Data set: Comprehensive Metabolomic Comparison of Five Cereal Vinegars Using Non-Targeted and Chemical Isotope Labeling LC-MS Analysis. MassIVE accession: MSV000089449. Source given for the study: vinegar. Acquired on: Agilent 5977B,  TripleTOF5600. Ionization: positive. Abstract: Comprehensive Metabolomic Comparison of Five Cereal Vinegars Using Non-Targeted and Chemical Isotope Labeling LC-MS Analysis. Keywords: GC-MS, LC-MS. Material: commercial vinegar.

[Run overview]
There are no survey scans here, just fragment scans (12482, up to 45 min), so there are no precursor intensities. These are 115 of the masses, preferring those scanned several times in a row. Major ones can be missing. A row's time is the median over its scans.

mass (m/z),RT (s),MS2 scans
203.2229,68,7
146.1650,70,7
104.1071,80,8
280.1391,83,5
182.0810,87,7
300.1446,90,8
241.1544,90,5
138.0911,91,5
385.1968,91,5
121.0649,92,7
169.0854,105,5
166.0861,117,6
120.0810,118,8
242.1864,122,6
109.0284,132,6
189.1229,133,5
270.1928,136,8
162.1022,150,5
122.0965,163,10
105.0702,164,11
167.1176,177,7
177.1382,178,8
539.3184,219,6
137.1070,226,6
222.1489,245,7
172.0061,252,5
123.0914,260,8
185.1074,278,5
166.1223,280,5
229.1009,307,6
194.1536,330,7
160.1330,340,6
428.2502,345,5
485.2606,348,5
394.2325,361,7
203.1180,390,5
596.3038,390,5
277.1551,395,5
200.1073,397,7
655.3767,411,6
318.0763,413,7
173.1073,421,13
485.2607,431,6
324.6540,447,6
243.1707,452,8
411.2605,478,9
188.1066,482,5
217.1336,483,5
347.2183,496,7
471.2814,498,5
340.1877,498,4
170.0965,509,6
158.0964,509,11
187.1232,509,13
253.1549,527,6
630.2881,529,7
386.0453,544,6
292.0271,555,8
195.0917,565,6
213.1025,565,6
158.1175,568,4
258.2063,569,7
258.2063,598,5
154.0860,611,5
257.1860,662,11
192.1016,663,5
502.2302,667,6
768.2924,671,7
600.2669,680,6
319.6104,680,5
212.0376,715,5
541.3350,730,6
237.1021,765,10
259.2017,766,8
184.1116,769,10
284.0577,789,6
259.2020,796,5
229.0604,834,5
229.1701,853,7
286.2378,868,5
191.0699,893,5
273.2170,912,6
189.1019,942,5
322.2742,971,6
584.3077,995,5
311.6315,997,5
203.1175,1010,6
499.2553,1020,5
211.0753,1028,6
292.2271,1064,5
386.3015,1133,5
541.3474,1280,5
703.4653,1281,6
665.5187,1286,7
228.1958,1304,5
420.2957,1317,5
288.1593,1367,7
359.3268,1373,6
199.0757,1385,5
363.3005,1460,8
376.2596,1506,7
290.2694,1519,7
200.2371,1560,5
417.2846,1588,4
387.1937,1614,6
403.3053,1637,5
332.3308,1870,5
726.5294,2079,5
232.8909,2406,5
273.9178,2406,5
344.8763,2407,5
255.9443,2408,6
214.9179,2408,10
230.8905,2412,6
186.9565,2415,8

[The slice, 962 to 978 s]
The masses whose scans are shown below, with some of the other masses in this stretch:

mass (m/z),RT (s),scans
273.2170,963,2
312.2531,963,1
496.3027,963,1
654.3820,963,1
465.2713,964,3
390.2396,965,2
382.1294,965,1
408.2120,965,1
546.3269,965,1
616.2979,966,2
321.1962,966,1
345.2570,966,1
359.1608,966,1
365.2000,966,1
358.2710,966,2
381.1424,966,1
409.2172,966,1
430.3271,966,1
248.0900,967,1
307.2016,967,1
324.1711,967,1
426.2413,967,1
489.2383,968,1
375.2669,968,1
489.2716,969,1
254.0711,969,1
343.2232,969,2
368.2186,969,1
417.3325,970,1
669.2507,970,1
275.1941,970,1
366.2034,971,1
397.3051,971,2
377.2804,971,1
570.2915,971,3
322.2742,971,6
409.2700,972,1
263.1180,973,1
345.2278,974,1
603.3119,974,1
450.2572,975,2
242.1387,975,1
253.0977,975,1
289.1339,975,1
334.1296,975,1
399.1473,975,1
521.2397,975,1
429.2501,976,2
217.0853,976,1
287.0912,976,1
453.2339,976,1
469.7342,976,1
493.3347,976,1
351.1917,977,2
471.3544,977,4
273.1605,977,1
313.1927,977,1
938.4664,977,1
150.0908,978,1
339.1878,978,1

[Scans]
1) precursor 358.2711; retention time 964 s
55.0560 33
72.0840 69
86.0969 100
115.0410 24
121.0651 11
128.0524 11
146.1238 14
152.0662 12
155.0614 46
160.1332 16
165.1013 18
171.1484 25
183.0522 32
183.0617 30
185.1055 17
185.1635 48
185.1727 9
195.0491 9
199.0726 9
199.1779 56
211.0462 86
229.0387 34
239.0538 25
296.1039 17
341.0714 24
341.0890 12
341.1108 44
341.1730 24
Tentative composition C18H36N3O4+. A better scan would help confirm this.

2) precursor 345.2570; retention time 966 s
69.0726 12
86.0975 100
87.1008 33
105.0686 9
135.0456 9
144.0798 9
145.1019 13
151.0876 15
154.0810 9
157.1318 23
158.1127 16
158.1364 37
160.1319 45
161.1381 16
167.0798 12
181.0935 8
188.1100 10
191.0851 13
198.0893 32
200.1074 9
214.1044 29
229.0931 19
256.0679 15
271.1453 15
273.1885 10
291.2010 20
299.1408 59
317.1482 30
Fragments with one fitting formula: 145.1019 C11H13+, 86.0975 C5H12N+. Commonly read as 86.0975 (leucine or isoleucine immonium), though other structures fit. No formula scored well. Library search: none.

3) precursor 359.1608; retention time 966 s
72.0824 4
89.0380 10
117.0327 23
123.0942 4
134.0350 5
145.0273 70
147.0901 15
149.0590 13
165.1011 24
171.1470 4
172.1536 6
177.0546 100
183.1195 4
Ion C19H23N2O5+, likely [M+H]+ of C19H22N2O5; structure open. Confidence 0.82. Class: Cinnamic acids and derivatives.
Annotated peaks:
177.0546 C10H9O3+
149.0590 C9H9O2+
117.0327 C8H5O+
89.0380 C7H5+

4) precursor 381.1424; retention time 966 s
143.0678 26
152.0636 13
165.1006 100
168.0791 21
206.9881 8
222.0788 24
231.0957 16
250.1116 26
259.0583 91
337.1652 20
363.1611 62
Comes out with scan 3, and together they fit one molecule, C19H22N2O5, as [M+H]+ there and [M+Na]+ here. That would make the ion C19H22N2NaO5+.
Annotated peaks:
259.0583 C12H12NaO5+
250.1116 C16H14N2O+•
231.0957 C7H16N2NaO5+
222.0788 C14H10N2O+•
168.0791 C10H11NNa+
165.1006 C7H14N2NaO+
152.0636 C12H8+•
143.0678 C5H12NaO3+

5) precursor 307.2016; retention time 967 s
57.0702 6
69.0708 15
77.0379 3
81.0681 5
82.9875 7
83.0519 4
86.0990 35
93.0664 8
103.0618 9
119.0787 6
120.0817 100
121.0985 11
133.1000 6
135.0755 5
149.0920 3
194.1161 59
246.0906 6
Fragments with one fitting formula: 120.0817 C8H10N+, 69.0708 C5H9+, 57.0702 C4H9+. Commonly read as 120.0817 (phenylalanine immonium), though other structures fit. No formula scored well. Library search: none.

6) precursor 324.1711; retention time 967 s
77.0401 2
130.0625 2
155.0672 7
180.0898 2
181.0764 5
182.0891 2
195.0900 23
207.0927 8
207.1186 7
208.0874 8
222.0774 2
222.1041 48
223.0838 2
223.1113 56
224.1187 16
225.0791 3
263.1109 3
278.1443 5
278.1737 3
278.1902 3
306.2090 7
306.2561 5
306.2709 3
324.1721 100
Ion C19H22N3O2+, likely [M+H]+ of C19H21N3O2; structure open. Confidence 0.75.
Annotated peaks:
324.1721 C19H22N3O2+ precursor
224.1187 C14H14N3+
222.1041 C14H12N3+
208.0874 C13H10N3+
207.1186 C16H15+
207.0927 C14H11N2+
181.0764 C12H9N2+
130.0625 C4H8N3O2+

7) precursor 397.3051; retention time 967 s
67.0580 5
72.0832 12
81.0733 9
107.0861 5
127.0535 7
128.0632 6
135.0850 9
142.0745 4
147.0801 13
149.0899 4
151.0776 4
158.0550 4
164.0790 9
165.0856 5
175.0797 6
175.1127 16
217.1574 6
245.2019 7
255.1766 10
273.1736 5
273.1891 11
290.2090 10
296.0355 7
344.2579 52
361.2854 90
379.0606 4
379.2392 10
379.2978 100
Ion C22H41N2O4+, likely [M+H]+ of C22H40N2O4; structure open. Confidence 0.83. Class: Fatty Acyls.
Annotated peaks:
379.2978 C22H39N2O3+
361.2854 C22H37N2O2+
344.2579 C22H34NO2+
175.1127 C12H15O+
147.0801 C10H11O+
127.0535 C10H7+
107.0861 C8H11+
Candidates for C22H40N2O4 [M+H]+, with the chance of each:
CCCCCC(O)C=CC1C(O)CC(=O)C1CCCCC(=O)NCCCCN (in silico): 0.13
none of these: 0.87

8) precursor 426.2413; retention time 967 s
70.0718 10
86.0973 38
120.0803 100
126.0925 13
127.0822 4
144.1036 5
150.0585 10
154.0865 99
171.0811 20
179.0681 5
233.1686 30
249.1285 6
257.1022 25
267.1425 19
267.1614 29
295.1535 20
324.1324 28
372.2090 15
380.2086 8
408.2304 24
Precursor loses H2O to 408.2304, 3 H2O to 372.2090. Fragments with one fitting formula: 126.0925 C7H12NO+, 86.0973 C5H12N+. Commonly read as 86.0973 (leucine or isoleucine immonium), though other structures fit. Tentative formulas, best first: C21H36N3O4S+, score 0.28. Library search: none.

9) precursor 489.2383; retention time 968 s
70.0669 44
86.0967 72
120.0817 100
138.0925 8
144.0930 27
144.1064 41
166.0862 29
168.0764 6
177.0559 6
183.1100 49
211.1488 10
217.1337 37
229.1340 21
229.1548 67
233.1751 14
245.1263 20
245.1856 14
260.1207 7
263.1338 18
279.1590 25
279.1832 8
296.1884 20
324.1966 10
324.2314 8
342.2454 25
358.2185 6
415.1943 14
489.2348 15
Fragments with one fitting formula: 138.0925 C8H12NO+, 120.0817 C8H10N+, 86.0967 C5H12N+. Commonly read as 120.0817 (phenylalanine immonium), 86.0967 (leucine or isoleucine immonium), though other structures fit. No formula scored well. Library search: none.

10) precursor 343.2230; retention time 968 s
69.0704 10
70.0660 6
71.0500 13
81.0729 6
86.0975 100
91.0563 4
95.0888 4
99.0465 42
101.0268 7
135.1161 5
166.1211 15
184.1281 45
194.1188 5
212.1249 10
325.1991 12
Fragments with one fitting formula: 86.0975 C5H12N+, 71.0500 C4H7O+, 70.0660 C4H8N+, 69.0704 C5H9+. Commonly read as 86.0975 (leucine or isoleucine immonium), though other structures fit. No formula scored well. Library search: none.

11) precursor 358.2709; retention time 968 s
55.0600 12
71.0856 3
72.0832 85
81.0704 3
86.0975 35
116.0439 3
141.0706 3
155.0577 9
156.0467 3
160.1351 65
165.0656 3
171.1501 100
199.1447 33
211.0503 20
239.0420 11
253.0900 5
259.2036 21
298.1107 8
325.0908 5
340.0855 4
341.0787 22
Ion formula C18H36N3O4+; adduct and structure open. A better scan would help confirm this. Much of the strong signal is not assigned to this ion.

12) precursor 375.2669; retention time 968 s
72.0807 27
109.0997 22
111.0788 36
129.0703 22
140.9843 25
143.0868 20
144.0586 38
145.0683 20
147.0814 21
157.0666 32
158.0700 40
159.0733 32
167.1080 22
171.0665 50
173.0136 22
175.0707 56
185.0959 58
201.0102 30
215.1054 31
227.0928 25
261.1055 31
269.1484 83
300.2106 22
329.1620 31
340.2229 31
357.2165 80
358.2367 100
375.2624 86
Fragments with one fitting formula: 143.0868 C11H11+, 129.0703 C10H9+, 72.0807 C4H10N+. No formula scored well. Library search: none.

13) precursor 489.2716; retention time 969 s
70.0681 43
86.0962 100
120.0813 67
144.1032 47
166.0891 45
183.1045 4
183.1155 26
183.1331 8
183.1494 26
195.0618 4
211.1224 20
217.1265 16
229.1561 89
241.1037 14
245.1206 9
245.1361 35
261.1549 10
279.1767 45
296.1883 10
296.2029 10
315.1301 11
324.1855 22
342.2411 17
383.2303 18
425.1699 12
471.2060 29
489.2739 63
Fragments with one fitting formula: 144.1032 C7H14NO2+, 120.0813 C8H10N+, 86.0962 C5H12N+. Commonly read as 120.0813 (phenylalanine immonium), 86.0962 (leucine or isoleucine immonium), though other structures fit. No formula scored well. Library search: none.

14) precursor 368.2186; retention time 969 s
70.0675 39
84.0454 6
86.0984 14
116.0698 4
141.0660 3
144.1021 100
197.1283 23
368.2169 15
Ion C18H30N3O5+, likely [M+H]+ of C18H29N3O5; structure open. Confidence 0.91. Class: Carboxylic acids and derivatives.
Annotated peaks:
368.2169 C18H30N3O5+ precursor
197.1283 C10H17N2O2+
144.1021 C7H14NO2+
116.0698 C5H10NO2+
84.0454 C4H6NO+
Candidates for C18H29N3O5 [M+H]+, with the chance of each:
CCOC(=O)C1CCCN1C(=O)C(NC(=O)C1CCC(=O)N1)C(C)CC (in silico): 0.10
none of these: 0.90

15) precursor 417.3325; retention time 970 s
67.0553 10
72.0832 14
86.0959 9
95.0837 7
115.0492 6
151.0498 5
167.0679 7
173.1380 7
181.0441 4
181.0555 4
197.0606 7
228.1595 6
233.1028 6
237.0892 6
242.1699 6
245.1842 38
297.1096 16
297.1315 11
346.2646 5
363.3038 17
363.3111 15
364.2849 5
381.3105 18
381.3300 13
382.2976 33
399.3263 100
Tentative composition C22H45N2O5+.

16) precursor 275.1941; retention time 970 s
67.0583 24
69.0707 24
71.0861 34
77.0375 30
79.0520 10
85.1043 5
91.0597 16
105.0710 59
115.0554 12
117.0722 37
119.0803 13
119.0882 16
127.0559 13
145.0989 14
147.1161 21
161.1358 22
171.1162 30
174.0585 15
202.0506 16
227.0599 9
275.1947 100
Fragments with one fitting formula: 71.0861 C5H11+, 69.0707 C5H9+. No formula scored well. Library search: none.

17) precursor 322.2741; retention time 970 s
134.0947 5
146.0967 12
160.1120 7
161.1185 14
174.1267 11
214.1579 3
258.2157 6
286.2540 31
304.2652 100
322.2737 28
Precursor loses H2O to 304.2652, 2 H2O to 286.2540. Tentative formulas, best first: C20H36NO2+, score 0.95. If right, neutral C20H35NO2, [M+H]+. If C20H36NO2+: fragments: 304.2652 C20H34NO+, 286.2540 C20H32N+, 160.1120 C11H14N+, 146.0967 C10H12N+. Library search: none.

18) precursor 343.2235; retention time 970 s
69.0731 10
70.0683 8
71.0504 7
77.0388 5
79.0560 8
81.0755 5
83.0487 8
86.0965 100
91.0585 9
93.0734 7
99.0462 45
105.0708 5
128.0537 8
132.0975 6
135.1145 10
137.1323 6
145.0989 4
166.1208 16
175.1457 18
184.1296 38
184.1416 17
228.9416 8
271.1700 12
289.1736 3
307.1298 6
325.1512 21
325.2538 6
Tentative composition C17H31N2O5+. A better scan would help confirm this.

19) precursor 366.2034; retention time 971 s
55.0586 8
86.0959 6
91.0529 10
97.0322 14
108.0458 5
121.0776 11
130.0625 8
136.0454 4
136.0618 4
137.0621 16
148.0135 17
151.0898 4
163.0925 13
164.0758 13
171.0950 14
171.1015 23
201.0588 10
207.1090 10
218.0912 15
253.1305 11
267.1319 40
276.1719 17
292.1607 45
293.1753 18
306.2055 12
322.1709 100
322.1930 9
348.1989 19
Fragments with one fitting formula: 108.0458 C6H6NO+, 86.0959 C5H12N+. No formula scored well. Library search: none.

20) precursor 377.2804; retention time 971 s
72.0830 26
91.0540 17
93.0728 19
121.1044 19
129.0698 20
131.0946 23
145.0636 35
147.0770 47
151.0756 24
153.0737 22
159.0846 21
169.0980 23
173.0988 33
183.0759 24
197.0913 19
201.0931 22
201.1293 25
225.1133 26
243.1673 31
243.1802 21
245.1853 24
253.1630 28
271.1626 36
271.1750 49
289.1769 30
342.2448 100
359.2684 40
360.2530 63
Precursor loses H2O + NH3 to 342.2448. Fragments with one fitting formula: 129.0698 C10H9+, 91.0540 C7H7+. Commonly read as 91.0540 (benzyl or tropylium), though other structures fit. No formula scored well. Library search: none.

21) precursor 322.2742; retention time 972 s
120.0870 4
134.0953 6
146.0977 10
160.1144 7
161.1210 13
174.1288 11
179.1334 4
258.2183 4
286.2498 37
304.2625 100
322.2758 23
No formula scored well. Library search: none.

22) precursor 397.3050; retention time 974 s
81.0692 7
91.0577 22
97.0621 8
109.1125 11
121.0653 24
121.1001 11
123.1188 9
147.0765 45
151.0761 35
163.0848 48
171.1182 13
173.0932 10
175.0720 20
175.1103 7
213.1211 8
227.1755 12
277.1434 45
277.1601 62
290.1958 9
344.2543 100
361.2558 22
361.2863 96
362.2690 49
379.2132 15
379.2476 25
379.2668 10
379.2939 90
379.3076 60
Tentative composition C22H41N2O4+. Confidence 0.71.
Annotated peaks:
379.2939 C22H39N2O3+
362.2690 C22H36NO3+
361.2863 C22H37N2O2+
227.1755 C12H23N2O2+
175.0720 C6H11N2O4+
173.0932 C7H13N2O3+
171.1182 C13H15+
151.0761 C9H11O2+
147.0765 C5H11N2O3+
121.0653 C8H9O+
81.0692 C6H9+

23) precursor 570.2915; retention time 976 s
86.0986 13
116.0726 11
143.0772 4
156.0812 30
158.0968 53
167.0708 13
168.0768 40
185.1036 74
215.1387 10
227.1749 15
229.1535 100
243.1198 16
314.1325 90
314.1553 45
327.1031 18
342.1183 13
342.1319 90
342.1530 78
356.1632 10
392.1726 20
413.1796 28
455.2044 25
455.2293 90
Fragments with one fitting formula: 158.0968 C11H12N+, 156.0812 C11H10N+. No formula scored well. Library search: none.

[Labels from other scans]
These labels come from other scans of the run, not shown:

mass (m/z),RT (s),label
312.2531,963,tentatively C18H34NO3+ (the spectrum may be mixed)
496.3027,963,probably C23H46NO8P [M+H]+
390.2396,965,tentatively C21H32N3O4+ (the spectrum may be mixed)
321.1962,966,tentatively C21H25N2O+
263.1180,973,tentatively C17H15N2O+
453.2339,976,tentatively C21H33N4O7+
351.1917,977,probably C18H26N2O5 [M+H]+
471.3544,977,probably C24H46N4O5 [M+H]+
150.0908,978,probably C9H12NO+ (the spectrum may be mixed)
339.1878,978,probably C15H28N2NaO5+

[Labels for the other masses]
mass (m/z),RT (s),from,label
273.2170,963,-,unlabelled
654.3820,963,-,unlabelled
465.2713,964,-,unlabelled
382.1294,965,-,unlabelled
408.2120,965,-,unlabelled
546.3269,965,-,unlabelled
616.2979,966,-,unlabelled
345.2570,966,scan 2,unlabelled
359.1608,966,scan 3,probably C19H22N2O5 [M+H]+
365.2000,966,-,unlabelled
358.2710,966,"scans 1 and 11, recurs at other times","tentatively C18H36N3O4+ (perhaps background, or a peak's tail)"
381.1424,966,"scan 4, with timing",probably [M+Na]+ of the molecule that gives 359.1608 (C19H22N2O5)
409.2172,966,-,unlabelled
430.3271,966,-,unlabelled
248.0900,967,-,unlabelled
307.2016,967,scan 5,unlabelled
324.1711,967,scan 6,probably C19H21N3O2 [M+H]+
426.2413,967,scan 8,unlabelled
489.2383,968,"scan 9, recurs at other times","unlabelled (perhaps background, or a peak's tail)"
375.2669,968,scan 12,unlabelled
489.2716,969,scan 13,unlabelled
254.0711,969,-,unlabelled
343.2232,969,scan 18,tentatively C17H31N2O5+
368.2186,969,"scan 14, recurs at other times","probably C18H29N3O5 [M+H]+ (perhaps background, or a peak's tail)"
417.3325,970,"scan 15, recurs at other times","tentatively C22H45N2O5+ (perhaps background, or a peak's tail)"
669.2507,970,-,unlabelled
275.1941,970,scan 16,unlabelled
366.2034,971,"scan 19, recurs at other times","unlabelled (perhaps background, or a peak's tail)"
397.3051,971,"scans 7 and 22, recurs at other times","probably C22H40N2O4 [M+H]+ (perhaps background, or a peak's tail)"
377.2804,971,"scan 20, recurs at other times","unlabelled (perhaps background, or a peak's tail)"
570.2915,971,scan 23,unlabelled
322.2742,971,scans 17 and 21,unlabelled
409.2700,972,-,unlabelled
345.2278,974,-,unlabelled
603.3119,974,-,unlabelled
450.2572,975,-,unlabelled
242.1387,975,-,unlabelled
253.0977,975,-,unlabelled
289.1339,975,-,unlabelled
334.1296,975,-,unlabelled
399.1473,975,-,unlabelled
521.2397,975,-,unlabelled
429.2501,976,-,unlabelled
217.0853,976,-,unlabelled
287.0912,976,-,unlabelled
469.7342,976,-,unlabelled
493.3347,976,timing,probably [M+Na]+ of the molecule that gives 471.3544 (C24H46N4O5)
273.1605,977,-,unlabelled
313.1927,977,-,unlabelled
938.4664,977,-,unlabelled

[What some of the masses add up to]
- At 966 s, 2 masses probably come from one molecule, C19H22N2O5: 359.1608 [M+H]+ and 381.1424 [M+Na]+.
- At 977 s, 2 masses probably come from one molecule, C24H46N4O5: 471.3544 [M+H]+ and 493.3347 [M+Na]+.